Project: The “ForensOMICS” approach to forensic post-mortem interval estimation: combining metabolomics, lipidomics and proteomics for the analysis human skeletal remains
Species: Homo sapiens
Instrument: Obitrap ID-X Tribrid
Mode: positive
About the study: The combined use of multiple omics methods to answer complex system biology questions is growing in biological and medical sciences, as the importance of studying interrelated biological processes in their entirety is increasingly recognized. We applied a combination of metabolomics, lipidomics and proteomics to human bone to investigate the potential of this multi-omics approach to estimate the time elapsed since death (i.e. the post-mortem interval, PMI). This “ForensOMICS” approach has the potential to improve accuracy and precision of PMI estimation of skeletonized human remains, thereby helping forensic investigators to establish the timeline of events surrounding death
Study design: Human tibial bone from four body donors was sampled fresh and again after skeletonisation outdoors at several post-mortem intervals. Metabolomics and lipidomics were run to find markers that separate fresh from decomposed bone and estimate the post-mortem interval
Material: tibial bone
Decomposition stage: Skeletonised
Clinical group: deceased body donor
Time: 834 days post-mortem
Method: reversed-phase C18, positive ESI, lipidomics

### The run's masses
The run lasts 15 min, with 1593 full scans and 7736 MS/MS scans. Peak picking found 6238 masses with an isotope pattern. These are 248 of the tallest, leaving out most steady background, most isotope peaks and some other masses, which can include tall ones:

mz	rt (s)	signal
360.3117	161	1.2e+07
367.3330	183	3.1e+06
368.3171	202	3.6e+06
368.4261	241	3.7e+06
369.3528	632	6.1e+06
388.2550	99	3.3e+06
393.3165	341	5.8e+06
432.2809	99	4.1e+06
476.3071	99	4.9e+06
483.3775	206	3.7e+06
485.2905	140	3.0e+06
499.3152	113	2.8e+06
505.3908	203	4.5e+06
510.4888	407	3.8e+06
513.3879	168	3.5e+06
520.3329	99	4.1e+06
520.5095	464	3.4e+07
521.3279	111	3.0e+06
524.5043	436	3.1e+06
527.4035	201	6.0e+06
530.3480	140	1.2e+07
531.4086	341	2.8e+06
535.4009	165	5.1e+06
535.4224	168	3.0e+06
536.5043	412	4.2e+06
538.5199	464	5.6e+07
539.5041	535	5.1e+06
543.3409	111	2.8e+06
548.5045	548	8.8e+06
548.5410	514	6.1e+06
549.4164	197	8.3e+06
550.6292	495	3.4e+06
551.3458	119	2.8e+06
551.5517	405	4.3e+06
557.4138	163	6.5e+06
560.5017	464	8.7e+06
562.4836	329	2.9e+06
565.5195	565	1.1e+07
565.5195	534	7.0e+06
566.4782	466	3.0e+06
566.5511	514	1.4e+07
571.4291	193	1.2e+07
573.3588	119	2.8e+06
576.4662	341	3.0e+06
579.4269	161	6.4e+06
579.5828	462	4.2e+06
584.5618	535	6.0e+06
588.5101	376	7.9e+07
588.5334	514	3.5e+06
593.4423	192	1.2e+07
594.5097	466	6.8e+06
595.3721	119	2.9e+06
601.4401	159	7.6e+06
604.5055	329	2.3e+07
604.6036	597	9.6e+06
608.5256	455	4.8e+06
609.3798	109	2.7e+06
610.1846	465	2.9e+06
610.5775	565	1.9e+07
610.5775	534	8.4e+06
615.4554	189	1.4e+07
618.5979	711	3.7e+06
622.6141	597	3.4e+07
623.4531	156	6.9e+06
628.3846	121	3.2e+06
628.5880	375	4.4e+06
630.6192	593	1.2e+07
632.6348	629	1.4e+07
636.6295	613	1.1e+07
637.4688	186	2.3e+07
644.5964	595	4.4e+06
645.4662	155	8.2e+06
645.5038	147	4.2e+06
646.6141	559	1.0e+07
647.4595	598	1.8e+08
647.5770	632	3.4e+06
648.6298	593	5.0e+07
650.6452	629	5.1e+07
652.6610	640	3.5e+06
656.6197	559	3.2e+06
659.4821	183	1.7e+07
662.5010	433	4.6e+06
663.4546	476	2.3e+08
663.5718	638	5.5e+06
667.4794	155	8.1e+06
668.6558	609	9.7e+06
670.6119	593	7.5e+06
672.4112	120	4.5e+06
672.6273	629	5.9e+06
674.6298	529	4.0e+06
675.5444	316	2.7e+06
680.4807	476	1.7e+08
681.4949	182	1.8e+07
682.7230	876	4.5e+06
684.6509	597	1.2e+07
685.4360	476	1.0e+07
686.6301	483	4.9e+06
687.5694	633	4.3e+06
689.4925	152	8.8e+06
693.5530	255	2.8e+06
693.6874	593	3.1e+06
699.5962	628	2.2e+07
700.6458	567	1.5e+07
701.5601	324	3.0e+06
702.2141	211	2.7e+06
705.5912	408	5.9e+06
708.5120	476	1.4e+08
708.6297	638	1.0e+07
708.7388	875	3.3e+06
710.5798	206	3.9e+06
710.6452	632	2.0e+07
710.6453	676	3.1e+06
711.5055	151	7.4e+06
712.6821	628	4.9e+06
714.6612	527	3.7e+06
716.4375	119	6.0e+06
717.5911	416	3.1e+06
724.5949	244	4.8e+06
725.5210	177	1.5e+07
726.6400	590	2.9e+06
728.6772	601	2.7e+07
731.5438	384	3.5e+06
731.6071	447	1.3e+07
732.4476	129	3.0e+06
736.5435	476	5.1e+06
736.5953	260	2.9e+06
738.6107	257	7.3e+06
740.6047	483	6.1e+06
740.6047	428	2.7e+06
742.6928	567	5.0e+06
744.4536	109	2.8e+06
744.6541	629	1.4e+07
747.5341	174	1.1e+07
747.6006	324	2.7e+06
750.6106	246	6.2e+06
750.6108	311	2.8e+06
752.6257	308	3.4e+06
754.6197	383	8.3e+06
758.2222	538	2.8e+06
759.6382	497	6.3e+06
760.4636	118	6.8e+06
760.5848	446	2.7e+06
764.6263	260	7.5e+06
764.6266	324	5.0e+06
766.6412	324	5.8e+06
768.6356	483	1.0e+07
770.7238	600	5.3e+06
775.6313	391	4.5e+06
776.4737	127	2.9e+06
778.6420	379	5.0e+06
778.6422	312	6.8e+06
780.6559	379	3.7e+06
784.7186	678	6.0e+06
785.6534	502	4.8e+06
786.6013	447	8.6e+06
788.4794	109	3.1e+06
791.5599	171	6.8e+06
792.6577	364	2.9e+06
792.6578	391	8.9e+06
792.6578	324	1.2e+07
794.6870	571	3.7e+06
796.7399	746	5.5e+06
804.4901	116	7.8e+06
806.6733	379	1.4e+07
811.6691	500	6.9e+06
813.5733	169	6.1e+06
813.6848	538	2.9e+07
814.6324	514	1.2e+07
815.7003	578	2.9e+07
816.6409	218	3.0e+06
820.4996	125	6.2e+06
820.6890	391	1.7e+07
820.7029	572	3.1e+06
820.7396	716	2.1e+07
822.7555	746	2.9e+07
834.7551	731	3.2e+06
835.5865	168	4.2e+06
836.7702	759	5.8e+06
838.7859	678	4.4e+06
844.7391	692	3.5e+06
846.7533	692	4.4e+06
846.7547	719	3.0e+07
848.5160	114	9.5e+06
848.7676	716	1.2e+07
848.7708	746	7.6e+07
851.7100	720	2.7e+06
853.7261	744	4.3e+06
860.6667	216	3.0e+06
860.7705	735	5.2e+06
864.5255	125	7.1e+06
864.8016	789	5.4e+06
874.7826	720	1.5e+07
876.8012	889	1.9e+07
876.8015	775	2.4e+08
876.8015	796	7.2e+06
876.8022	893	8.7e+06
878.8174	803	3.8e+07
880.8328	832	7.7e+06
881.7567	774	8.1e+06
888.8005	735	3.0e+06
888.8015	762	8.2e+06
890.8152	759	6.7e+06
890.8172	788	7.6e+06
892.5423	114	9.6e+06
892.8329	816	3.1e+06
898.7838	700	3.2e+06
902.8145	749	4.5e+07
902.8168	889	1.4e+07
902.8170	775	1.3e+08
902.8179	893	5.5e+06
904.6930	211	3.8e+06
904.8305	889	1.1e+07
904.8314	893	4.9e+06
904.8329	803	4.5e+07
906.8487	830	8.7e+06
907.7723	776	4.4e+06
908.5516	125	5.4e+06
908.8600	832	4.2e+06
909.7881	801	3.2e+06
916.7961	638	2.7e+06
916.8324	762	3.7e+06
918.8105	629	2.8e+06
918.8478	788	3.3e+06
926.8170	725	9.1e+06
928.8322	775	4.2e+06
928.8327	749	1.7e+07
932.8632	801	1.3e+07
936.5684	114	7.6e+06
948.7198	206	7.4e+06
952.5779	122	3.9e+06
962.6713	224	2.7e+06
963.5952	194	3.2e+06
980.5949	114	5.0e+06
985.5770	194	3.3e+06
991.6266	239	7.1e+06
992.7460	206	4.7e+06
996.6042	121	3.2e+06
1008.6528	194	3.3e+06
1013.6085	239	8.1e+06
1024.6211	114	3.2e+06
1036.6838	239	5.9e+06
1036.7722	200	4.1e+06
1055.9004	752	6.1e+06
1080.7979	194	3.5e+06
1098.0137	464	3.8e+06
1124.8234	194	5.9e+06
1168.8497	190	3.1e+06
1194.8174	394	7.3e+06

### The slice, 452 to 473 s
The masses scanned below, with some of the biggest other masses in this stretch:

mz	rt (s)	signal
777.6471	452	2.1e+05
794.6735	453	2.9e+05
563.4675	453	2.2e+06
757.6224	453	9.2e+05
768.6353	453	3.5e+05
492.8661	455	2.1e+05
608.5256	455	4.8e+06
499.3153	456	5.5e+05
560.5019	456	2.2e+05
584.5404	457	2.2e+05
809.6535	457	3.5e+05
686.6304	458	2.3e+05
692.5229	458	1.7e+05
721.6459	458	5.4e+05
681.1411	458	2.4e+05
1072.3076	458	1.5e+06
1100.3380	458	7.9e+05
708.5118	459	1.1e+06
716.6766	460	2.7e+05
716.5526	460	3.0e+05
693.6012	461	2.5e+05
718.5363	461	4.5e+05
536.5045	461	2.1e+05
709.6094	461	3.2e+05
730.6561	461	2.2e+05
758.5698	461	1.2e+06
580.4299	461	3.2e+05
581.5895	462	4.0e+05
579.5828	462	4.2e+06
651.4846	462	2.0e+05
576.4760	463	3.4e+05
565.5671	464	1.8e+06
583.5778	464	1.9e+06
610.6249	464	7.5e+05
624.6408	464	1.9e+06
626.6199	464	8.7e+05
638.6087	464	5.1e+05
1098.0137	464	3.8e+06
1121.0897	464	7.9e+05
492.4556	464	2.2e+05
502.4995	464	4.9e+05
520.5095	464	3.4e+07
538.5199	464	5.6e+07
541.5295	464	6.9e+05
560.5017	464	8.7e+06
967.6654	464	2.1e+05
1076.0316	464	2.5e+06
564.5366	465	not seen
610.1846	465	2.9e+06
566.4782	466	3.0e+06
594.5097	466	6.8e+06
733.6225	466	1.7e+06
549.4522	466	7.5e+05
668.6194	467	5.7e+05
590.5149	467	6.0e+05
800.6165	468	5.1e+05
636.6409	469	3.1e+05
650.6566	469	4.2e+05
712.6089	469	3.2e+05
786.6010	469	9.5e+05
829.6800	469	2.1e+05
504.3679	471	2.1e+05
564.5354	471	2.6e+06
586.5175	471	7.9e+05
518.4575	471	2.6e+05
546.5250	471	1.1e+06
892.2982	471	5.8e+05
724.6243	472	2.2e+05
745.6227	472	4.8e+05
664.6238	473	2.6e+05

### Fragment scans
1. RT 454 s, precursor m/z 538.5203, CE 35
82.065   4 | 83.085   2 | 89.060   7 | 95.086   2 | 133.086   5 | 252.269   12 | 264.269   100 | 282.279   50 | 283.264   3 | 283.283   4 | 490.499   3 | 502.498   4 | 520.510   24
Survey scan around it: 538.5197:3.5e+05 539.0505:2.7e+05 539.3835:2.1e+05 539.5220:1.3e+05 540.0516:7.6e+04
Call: ceramide; Cer 18:1;O2/16:0; C34H67NO3; [M+H]+.
Peak assignments:
- 520.510 C34H66NO2+
- 282.279 C18H36NO+
- 264.269 C18H34N+
- 252.269 C17H34N+
- 82.065 C5H8N+

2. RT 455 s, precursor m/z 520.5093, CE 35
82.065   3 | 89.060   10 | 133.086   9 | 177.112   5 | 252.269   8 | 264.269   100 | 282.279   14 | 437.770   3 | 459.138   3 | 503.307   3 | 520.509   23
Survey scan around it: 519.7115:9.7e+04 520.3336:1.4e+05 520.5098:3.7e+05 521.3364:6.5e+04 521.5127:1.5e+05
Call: Appears at about the same time as scan 1, and the two masses fit one molecule, C34H67NO3, as [M+H]+ there and [M+H-H2O]+ here. The ion is then C34H66NO2+.
Peak assignments:
- 520.509 C34H66NO2+ precursor
- 282.279 C18H36NO+
- 264.269 C18H34N+
- 252.269 C17H34N+

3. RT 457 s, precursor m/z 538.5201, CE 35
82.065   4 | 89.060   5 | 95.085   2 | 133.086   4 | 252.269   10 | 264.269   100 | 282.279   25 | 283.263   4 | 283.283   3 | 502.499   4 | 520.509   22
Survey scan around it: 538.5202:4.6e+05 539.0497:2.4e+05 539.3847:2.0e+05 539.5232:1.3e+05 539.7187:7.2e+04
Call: ceramide; Cer 18:1;O2/16:0; C34H67NO3; [M+H]+.
Peak assignments:
- 520.509 C34H66NO2+
- 502.499 C34H64NO+
- 282.279 C18H36NO+
- 264.269 C18H34N+
- 252.269 C17H34N+

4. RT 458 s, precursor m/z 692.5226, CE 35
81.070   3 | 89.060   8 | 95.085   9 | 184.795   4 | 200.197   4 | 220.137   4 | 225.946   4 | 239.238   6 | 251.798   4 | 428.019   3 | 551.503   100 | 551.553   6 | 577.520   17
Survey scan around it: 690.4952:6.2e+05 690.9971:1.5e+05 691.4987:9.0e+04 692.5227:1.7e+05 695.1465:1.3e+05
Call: [M+H]+ of PE 32:0, C37H74NO8P (rule-based lipid annotation).
Peak assignments:
- 551.503 C35H67O4+
- 95.085 C7H11+

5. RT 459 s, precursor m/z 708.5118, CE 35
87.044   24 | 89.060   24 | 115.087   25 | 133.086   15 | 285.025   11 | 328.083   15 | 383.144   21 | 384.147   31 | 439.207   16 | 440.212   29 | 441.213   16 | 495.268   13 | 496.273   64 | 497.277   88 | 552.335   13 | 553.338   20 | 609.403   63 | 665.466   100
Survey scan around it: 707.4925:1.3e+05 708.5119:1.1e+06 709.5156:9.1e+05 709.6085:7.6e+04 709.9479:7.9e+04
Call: Fragments with one fitting formula: 89.060 C4H9O2+, 87.044 C4H7O2+. Often a marker: 89.060 (polyethylene glycol unit); isomers are possible. Formula: undetermined. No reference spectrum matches.

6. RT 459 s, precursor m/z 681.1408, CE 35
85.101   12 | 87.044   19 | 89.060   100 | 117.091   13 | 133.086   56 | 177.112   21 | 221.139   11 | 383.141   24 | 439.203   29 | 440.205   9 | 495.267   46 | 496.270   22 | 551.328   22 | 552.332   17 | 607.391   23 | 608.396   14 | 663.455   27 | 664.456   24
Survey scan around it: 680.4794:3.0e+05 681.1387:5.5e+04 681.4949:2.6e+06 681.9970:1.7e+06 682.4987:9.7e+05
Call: Fragments with one fitting formula: 117.091 C6H13O2+, 89.060 C4H9O2+, 87.044 C4H7O2+, 85.101 C6H13+. Often a marker: 89.060 (polyethylene glycol unit); isomers are possible. Formula: undetermined. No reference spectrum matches. The spectrum may be mixed.

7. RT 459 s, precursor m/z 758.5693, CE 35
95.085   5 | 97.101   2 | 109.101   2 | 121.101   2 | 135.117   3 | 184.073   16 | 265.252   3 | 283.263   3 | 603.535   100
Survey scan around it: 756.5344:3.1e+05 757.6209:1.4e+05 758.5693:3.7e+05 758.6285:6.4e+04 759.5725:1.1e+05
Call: Ion formula C42H81NO8P+; adduct and structure open. (p = 0.99). Likely class: Glycerophospholipids.
Peak assignments:
- 603.535 C39H71O4+
- 184.073 C5H15NO4P+
- 95.085 C7H11+

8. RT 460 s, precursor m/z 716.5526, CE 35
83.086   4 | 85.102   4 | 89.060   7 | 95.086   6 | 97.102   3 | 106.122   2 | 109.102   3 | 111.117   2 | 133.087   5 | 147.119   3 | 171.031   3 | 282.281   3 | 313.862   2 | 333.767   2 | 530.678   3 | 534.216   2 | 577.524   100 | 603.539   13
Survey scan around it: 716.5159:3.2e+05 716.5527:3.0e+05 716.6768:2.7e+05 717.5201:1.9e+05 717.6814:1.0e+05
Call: Fragments with one fitting formula: 95.086 C7H11+, 89.060 C4H9O2+. Formula: undetermined. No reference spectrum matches. The spectrum may be mixed.

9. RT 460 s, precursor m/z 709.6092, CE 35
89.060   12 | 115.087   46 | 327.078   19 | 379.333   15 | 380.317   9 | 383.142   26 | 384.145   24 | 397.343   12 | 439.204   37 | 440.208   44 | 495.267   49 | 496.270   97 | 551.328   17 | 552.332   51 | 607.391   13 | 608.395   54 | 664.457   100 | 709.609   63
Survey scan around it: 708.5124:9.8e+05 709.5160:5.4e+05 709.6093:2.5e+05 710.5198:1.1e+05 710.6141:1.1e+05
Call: Fragments with one fitting formula: 115.087 C5H11N2O+, 89.060 C4H9O2+. Formula: undetermined. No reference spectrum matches. The spectrum may be mixed.

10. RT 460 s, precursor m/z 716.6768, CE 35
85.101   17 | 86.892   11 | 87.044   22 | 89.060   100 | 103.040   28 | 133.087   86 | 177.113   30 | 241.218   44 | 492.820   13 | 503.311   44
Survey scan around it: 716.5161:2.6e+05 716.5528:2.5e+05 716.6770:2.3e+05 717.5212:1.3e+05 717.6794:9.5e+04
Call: Fragments with one fitting formula: 103.040 C4H7O3+, 89.060 C4H9O2+, 87.044 C4H7O2+, 85.101 C6H13+. Often a marker: 89.060 (polyethylene glycol unit); isomers are possible. Formula: undetermined. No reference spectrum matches. The spectrum may be mixed.

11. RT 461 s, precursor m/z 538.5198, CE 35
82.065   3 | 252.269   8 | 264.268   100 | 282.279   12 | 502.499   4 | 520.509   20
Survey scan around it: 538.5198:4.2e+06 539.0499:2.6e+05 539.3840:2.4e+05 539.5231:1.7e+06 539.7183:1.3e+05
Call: Lipid: Cer 18:1;O2/16:0 (C34H67NO3, [M+H]+).
Peak assignments:
- 520.509 C34H66NO2+
- 502.499 C34H64NO+
- 282.279 C18H36NO+
- 264.268 C18H34N+
- 252.269 C17H34N+

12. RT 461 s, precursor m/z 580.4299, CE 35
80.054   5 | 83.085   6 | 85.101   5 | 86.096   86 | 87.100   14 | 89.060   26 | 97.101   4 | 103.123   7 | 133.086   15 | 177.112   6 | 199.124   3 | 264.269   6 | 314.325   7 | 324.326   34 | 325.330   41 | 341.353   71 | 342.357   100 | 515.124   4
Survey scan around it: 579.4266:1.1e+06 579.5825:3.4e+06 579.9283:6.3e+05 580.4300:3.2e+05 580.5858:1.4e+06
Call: Fragments with one fitting formula: 103.123 C5H15N2+, 89.060 C4H9O2+, 86.096 C5H12N+, 85.101 C6H13+, 83.085 C6H11+. Often a marker: 89.060 (polyethylene glycol unit), 86.096 (leucine or isoleucine immonium); isomers are possible. Formula: undetermined. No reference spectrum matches. The spectrum may be mixed.

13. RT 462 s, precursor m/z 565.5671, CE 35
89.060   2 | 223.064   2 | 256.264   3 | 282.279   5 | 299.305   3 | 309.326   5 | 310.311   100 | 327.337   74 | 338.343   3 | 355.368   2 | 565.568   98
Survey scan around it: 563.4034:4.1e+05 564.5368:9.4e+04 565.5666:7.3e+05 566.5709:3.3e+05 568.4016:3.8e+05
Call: [M+H]+ of C36H72N2O2; a weak lead is N-[4-(hexadecanoylamino)butyl]hexadecanamide, CCCCCCCCCCCCCCCC(=O)NCCCCNC(=O)CCCCCCCCCCCCCCC or something close to it. (p = 0.68).
Peak assignments:
- 565.568 C36H73N2O2+ precursor
- 327.337 C20H43N2O+
- 310.311 C20H40NO+
- 309.326 C20H41N2+
- 282.279 C18H36NO+

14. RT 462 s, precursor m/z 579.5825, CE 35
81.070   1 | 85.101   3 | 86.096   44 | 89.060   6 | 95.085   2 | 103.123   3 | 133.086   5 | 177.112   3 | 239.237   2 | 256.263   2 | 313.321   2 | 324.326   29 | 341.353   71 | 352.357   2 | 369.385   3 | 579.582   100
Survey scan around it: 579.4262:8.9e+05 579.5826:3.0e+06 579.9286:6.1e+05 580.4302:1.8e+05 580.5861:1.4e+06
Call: Likely formula C37H74N2O2 ([M+H]+, ion C37H75N2O2+). (p = 0.95). Likely class: Fatty Acyls.
Candidates for C37H74N2O2 [M+H]+, with the chance of each:
- CCCCCCCCCCCCCCCC(=O)NCCCCCNC(=O)CCCCCCCCCCCCCCC (in silico), p=0.19
- not listed, p=0.81
Peak assignments:
- 579.582 C37H75N2O2+ precursor
- 341.353 C21H45N2O+
- 324.326 C21H42NO+
- 86.096 C5H12N+

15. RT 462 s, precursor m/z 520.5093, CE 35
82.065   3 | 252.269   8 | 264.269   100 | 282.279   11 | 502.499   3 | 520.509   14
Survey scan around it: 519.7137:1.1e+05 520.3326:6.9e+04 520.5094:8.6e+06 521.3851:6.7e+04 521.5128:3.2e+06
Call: Appears at about the same time as scan 1, and the two masses fit one molecule, C34H67NO3, as [M+H]+ there and [M+H-H2O]+ here. The ion is then C34H66NO2+.
Peak assignments:
- 520.509 C34H66NO2+ precursor
- 282.279 C18H36NO+
- 264.269 C18H34N+
- 252.269 C17H34N+

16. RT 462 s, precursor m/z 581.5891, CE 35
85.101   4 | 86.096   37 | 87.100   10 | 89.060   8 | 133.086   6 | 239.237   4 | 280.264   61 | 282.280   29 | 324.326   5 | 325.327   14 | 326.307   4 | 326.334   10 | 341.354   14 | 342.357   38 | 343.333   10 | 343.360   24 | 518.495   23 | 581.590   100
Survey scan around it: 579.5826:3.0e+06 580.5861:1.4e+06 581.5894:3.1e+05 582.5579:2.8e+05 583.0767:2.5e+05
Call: Likely formula C37H74N2O2 ([M+H]+, ion C37H75N2O2+). The selected precursor is its M+2 isotope peak. (p = 0.77)

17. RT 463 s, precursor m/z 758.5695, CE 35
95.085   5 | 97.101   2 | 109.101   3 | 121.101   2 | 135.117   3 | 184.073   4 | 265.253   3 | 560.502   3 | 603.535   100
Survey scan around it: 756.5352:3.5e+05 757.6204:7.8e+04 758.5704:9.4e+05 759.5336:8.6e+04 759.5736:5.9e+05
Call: Ion formula C42H81NO8P+; adduct and structure open. (p = 0.99). Likely class: Glycerophospholipids.
Peak assignments:
- 603.535 C39H71O4+
- 95.085 C7H11+

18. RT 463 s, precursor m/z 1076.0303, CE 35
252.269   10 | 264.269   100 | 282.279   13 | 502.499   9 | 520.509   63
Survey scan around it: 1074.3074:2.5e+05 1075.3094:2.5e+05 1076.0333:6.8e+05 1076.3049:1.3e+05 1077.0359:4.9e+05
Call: Elutes with scan 1, and the two masses fit one molecule, C34H67NO3, as [M+H]+ there and [2M+H]+ here. So this ion is probably C68H135N2O6+.
Peak assignments:
- 502.499 C34H64NO+
- 282.279 C18H36NO+
- 264.269 C18H34N+
- 252.269 C17H34N+

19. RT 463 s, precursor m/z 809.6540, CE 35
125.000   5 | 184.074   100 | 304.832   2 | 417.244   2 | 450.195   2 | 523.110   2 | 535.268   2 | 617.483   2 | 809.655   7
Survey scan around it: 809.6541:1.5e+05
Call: Likely formula C47H89N2O6P ([M+H]+, ion C47H90N2O6P+). (p = 0.94).
Peak assignments:
- 809.655 C47H90N2O6P+ precursor
- 184.074 C5H15NO4P+
- 125.000 C2H6O4P+

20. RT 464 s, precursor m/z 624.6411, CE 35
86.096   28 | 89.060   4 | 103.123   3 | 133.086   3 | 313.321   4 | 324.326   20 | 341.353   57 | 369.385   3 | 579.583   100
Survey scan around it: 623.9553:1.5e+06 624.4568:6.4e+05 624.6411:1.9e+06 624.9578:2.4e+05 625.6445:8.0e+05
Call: Neutral losses: C2H7N to 579.583. Formula candidates: C39H82N3O2+ 0.55. Top candidate: [M+H]+ of C39H81N3O2. If C39H82N3O2+: fragment formulas: 579.583 C37H75N2O2+, 341.353 C21H45N2O+, 324.326 C21H42NO+, 86.096 C5H12N+. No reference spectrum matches.

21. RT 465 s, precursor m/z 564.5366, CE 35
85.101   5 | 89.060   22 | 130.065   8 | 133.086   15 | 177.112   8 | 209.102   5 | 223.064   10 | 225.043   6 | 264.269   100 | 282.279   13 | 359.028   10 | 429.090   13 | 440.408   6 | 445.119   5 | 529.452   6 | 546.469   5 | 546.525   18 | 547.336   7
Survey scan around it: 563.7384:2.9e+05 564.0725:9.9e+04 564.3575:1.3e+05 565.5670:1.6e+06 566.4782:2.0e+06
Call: [M+H]+ of Cer 18:1;O2/18:1, C36H69NO3 (rule-based lipid annotation).
Peak assignments:
- 546.525 C36H68NO2+
- 440.408 C27H54NO3+
- 282.279 C18H36NO+
- 264.269 C18H34N+
- 130.065 C9H8N+
- 85.101 C6H13+

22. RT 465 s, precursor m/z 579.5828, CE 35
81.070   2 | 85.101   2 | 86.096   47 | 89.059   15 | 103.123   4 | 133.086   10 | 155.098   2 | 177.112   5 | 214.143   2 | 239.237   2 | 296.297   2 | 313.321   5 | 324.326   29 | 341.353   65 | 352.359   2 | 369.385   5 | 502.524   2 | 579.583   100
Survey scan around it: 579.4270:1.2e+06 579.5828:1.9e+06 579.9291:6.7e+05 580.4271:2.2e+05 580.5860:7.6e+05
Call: Likely formula C37H74N2O2 ([M+H]+, ion C37H75N2O2+). (p = 0.94).
Candidates for C37H74N2O2 [M+H]+, with the chance of each:
- CCCCCCCCCCCCCCCC(=O)NCCCCCNC(=O)CCCCCCCCCCCCCCC (in silico), p=0.19
- not listed, p=0.81
Peak assignments:
- 579.583 C37H75N2O2+ precursor
- 369.385 C23H49N2O+
- 341.353 C21H45N2O+
- 324.326 C21H42NO+
- 313.321 C19H41N2O+
- 103.123 C5H15N2+
- 86.096 C5H12N+

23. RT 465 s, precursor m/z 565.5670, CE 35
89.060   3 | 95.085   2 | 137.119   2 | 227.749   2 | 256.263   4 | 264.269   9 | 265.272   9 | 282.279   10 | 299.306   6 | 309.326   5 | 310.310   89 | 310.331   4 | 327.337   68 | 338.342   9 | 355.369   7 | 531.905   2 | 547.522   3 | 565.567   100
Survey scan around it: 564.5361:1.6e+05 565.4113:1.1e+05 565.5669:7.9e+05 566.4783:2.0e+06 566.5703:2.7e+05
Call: Likely formula C36H72N2O2 ([M+H]+, ion C36H73N2O2+). (p = 0.99).
Candidates for C36H72N2O2 [M+H]+, with the chance of each:
- N-[4-(hexadecanoylamino)butyl]hexadecanamide, CCCCCCCCCCCCCCCC(=O)NCCCCNC(=O)CCCCCCCCCCCCCCC, p=0.45
- N-[2-(hexadecanoylamino)ethyl]octadecanamide, CCCCCCCCCCCCCCCCCC(=O)NCCNC(=O)CCCCCCCCCCCCCCC, p=0.05
- not listed, p=0.50
Peak assignments:
- 565.567 C36H73N2O2+ precursor
- 355.369 C22H47N2O+
- 338.342 C22H44NO+
- 327.337 C20H43N2O+
- 310.310 C20H40NO+
- 309.326 C20H41N2+
- 299.306 C18H39N2O+
- 282.279 C18H36NO+
- 264.269 C18H34N+
- 256.263 C16H34NO+

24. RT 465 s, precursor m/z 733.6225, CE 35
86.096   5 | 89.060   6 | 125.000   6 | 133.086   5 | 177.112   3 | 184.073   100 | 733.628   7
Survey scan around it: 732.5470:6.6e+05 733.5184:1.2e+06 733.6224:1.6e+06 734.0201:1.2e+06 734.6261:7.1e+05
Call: Likely formula C41H85N2O6P ([M+H]+, ion C41H86N2O6P+). (p = 0.91).
Peak assignments:
- 733.628 C41H86N2O6P+ precursor
- 184.073 C5H15NO4P+
- 125.000 C2H6O4P+
- 86.096 C5H12N+

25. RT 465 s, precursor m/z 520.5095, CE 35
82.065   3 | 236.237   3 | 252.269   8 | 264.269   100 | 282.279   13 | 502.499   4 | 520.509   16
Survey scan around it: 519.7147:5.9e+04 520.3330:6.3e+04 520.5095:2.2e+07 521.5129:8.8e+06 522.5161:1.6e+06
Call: Elutes with scan 1, and the two masses fit one molecule, C34H67NO3, as [M+H]+ there and [M+H-H2O]+ here. So this ion is probably C34H66NO2+.
Peak assignments:
- 520.509 C34H66NO2+ precursor
- 502.499 C34H64NO+
- 282.279 C18H36NO+
- 264.269 C18H34N+
- 252.269 C17H34N+

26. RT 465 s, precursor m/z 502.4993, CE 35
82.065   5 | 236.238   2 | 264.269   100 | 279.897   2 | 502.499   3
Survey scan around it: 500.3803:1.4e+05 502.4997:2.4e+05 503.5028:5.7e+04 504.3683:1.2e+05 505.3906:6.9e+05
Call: Appears at about the same time as scan 1, and together they fit one molecule, C34H67NO3, as [M+H]+ there and [M+H-2H2O]+ here. That would make the ion C34H64NO+.
Peak assignments:
- 502.499 C34H64NO+ precursor
- 264.269 C18H34N+
- 82.065 C5H8N+

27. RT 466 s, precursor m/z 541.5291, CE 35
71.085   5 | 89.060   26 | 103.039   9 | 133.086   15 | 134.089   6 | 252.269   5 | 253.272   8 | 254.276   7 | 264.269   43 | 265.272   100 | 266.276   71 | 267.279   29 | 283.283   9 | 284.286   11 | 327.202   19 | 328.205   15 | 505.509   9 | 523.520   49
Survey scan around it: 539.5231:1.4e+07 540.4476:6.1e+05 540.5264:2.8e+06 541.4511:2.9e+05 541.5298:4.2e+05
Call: Fragments with one fitting formula: 103.039 C4H7O3+, 89.060 C4H9O2+, 71.085 C5H11+. Often a marker: 89.060 (polyethylene glycol unit); isomers are possible. Formula: undetermined. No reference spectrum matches. The spectrum may be mixed.

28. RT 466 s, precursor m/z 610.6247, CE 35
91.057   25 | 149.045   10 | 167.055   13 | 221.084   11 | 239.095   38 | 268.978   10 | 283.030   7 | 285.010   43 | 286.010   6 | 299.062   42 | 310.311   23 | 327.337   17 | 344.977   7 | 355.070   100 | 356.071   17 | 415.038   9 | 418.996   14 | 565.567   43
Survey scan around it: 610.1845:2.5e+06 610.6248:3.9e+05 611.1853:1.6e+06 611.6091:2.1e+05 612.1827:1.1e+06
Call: Likely siloxane background ion. (p = 0.95) The spectrum may be mixed.

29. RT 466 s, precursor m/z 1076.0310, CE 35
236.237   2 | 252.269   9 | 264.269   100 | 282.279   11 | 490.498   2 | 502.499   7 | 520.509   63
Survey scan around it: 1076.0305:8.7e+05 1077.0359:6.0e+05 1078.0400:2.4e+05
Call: Appears at about the same time as scan 1, and the two masses fit one molecule, C34H67NO3, as [M+H]+ there and [2M+H]+ here. That would make the ion C68H135N2O6+.
Peak assignments:
- 502.499 C34H64NO+
- 282.279 C18H36NO+
- 264.269 C18H34N+
- 252.269 C17H34N+

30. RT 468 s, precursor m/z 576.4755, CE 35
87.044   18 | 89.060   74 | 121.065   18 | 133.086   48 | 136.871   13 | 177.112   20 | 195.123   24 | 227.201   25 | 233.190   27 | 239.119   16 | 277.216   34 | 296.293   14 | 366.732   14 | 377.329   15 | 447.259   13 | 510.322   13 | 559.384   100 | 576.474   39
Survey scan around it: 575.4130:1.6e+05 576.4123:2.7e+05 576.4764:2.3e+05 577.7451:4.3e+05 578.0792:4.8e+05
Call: This mass peaks at the same time as that of scan 1, and the two masses fit one molecule, C34H67NO3, as [M+H]+ there and [M+K]+ here. That would make the ion C34H67KNO3+.

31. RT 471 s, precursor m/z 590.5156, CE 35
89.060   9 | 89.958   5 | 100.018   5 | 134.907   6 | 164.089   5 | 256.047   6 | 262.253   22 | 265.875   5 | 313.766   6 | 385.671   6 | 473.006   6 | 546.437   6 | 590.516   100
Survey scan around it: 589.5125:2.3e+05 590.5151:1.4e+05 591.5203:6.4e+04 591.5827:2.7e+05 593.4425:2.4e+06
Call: Fragments with one fitting formula: 89.060 C4H9O2+. Often a marker: 89.060 (polyethylene glycol unit); isomers are possible. Formula candidates: C37H68NO4+ 0.14. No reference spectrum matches.

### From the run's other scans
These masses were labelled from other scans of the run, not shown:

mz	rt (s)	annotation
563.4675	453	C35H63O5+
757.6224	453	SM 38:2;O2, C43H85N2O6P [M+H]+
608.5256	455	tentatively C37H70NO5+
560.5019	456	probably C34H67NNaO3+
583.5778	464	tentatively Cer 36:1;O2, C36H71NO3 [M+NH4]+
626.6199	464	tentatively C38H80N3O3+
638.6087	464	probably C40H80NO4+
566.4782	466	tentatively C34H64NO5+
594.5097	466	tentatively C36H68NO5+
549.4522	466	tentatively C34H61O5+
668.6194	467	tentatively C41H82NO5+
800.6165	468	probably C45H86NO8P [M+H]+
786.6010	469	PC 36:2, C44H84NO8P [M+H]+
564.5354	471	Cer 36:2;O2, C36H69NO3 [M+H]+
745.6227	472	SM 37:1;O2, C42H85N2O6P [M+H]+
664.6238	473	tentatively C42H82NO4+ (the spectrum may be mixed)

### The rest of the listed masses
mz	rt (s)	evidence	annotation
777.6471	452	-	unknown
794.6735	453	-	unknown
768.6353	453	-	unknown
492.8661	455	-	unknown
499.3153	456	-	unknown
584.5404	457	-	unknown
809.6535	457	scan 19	probably C47H89N2O6P [M+H]+
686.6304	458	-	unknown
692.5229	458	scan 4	PE 32:0, C37H74NO8P [M+H]+
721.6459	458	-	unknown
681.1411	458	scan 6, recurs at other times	unknown (perhaps background, or a peak's tail)
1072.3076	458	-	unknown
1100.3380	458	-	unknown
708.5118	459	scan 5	unknown
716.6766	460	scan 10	unknown
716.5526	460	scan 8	unknown
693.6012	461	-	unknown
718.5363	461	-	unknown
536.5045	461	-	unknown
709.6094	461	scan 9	unknown
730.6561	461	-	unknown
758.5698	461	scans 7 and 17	C42H81NO8P+
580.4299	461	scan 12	unknown
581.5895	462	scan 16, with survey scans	probably an isotope peak of 579.5828
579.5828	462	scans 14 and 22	probably C37H74N2O2 [M+H]+
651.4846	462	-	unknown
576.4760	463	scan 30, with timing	probably [M+K]+ of the molecule that gives 538.5199 (Cer 18:1;O2/16:0)
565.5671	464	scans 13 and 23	tentatively N-[4-(hexadecanoylamino)butyl]hexadecanamide or an isomer, C36H72N2O2 [M+H]+, usually a lab contaminant
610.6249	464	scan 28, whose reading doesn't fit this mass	unknown
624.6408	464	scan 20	unknown
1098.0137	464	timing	probably [2M+Na]+ of the molecule that gives 538.5199 (Cer 18:1;O2/16:0)
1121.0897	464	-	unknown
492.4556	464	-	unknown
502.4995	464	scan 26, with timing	probably [M+H-2H2O]+ of the molecule that gives 538.5199 (Cer 18:1;O2/16:0)
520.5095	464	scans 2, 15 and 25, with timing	probably [M+H-H2O]+ of the molecule that gives 538.5199 (Cer 18:1;O2/16:0)
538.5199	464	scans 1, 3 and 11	Cer 18:1;O2/16:0, C34H67NO3 [M+H]+
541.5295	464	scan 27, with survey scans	probably an isotope peak of 538.5199
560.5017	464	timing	probably [M+Na]+ of the molecule that gives 538.5199 (Cer 18:1;O2/16:0)
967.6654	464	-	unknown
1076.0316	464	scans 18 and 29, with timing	probably [2M+H]+ of the molecule that gives 538.5199 (Cer 18:1;O2/16:0)
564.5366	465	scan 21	Cer 18:1;O2/18:1, C36H69NO3 [M+H]+ (not in the survey scan, so doubtful)
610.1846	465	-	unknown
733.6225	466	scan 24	probably C41H85N2O6P [M+H]+
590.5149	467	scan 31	unknown
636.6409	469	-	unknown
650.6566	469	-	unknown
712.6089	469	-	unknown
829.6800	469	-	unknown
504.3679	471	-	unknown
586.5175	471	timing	probably [M+Na]+ of the molecule that gives 564.5354 (Cer 36:2;O2)
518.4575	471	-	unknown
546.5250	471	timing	probably [M+H-H2O]+ of the molecule that gives 564.5354 (Cer 36:2;O2)
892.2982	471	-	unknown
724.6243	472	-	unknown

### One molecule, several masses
- At 464 s, 7 masses probably come from one molecule, Cer 18:1;O2/16:0 (C34H67NO3): 538.5199 [M+H]+, 560.5017 [M+Na]+, 576.4760 [M+K]+, 520.5095 [M+H-H2O]+, 502.4995 [M+H-2H2O]+, 1076.0316 [2M+H]+ and 1098.0137 [2M+Na]+.
- At 471 s, 3 masses probably come from one molecule, Cer 36:2;O2 (C36H69NO3): 564.5354 [M+H]+, 586.5175 [M+Na]+ and 546.5250 [M+H-H2O]+.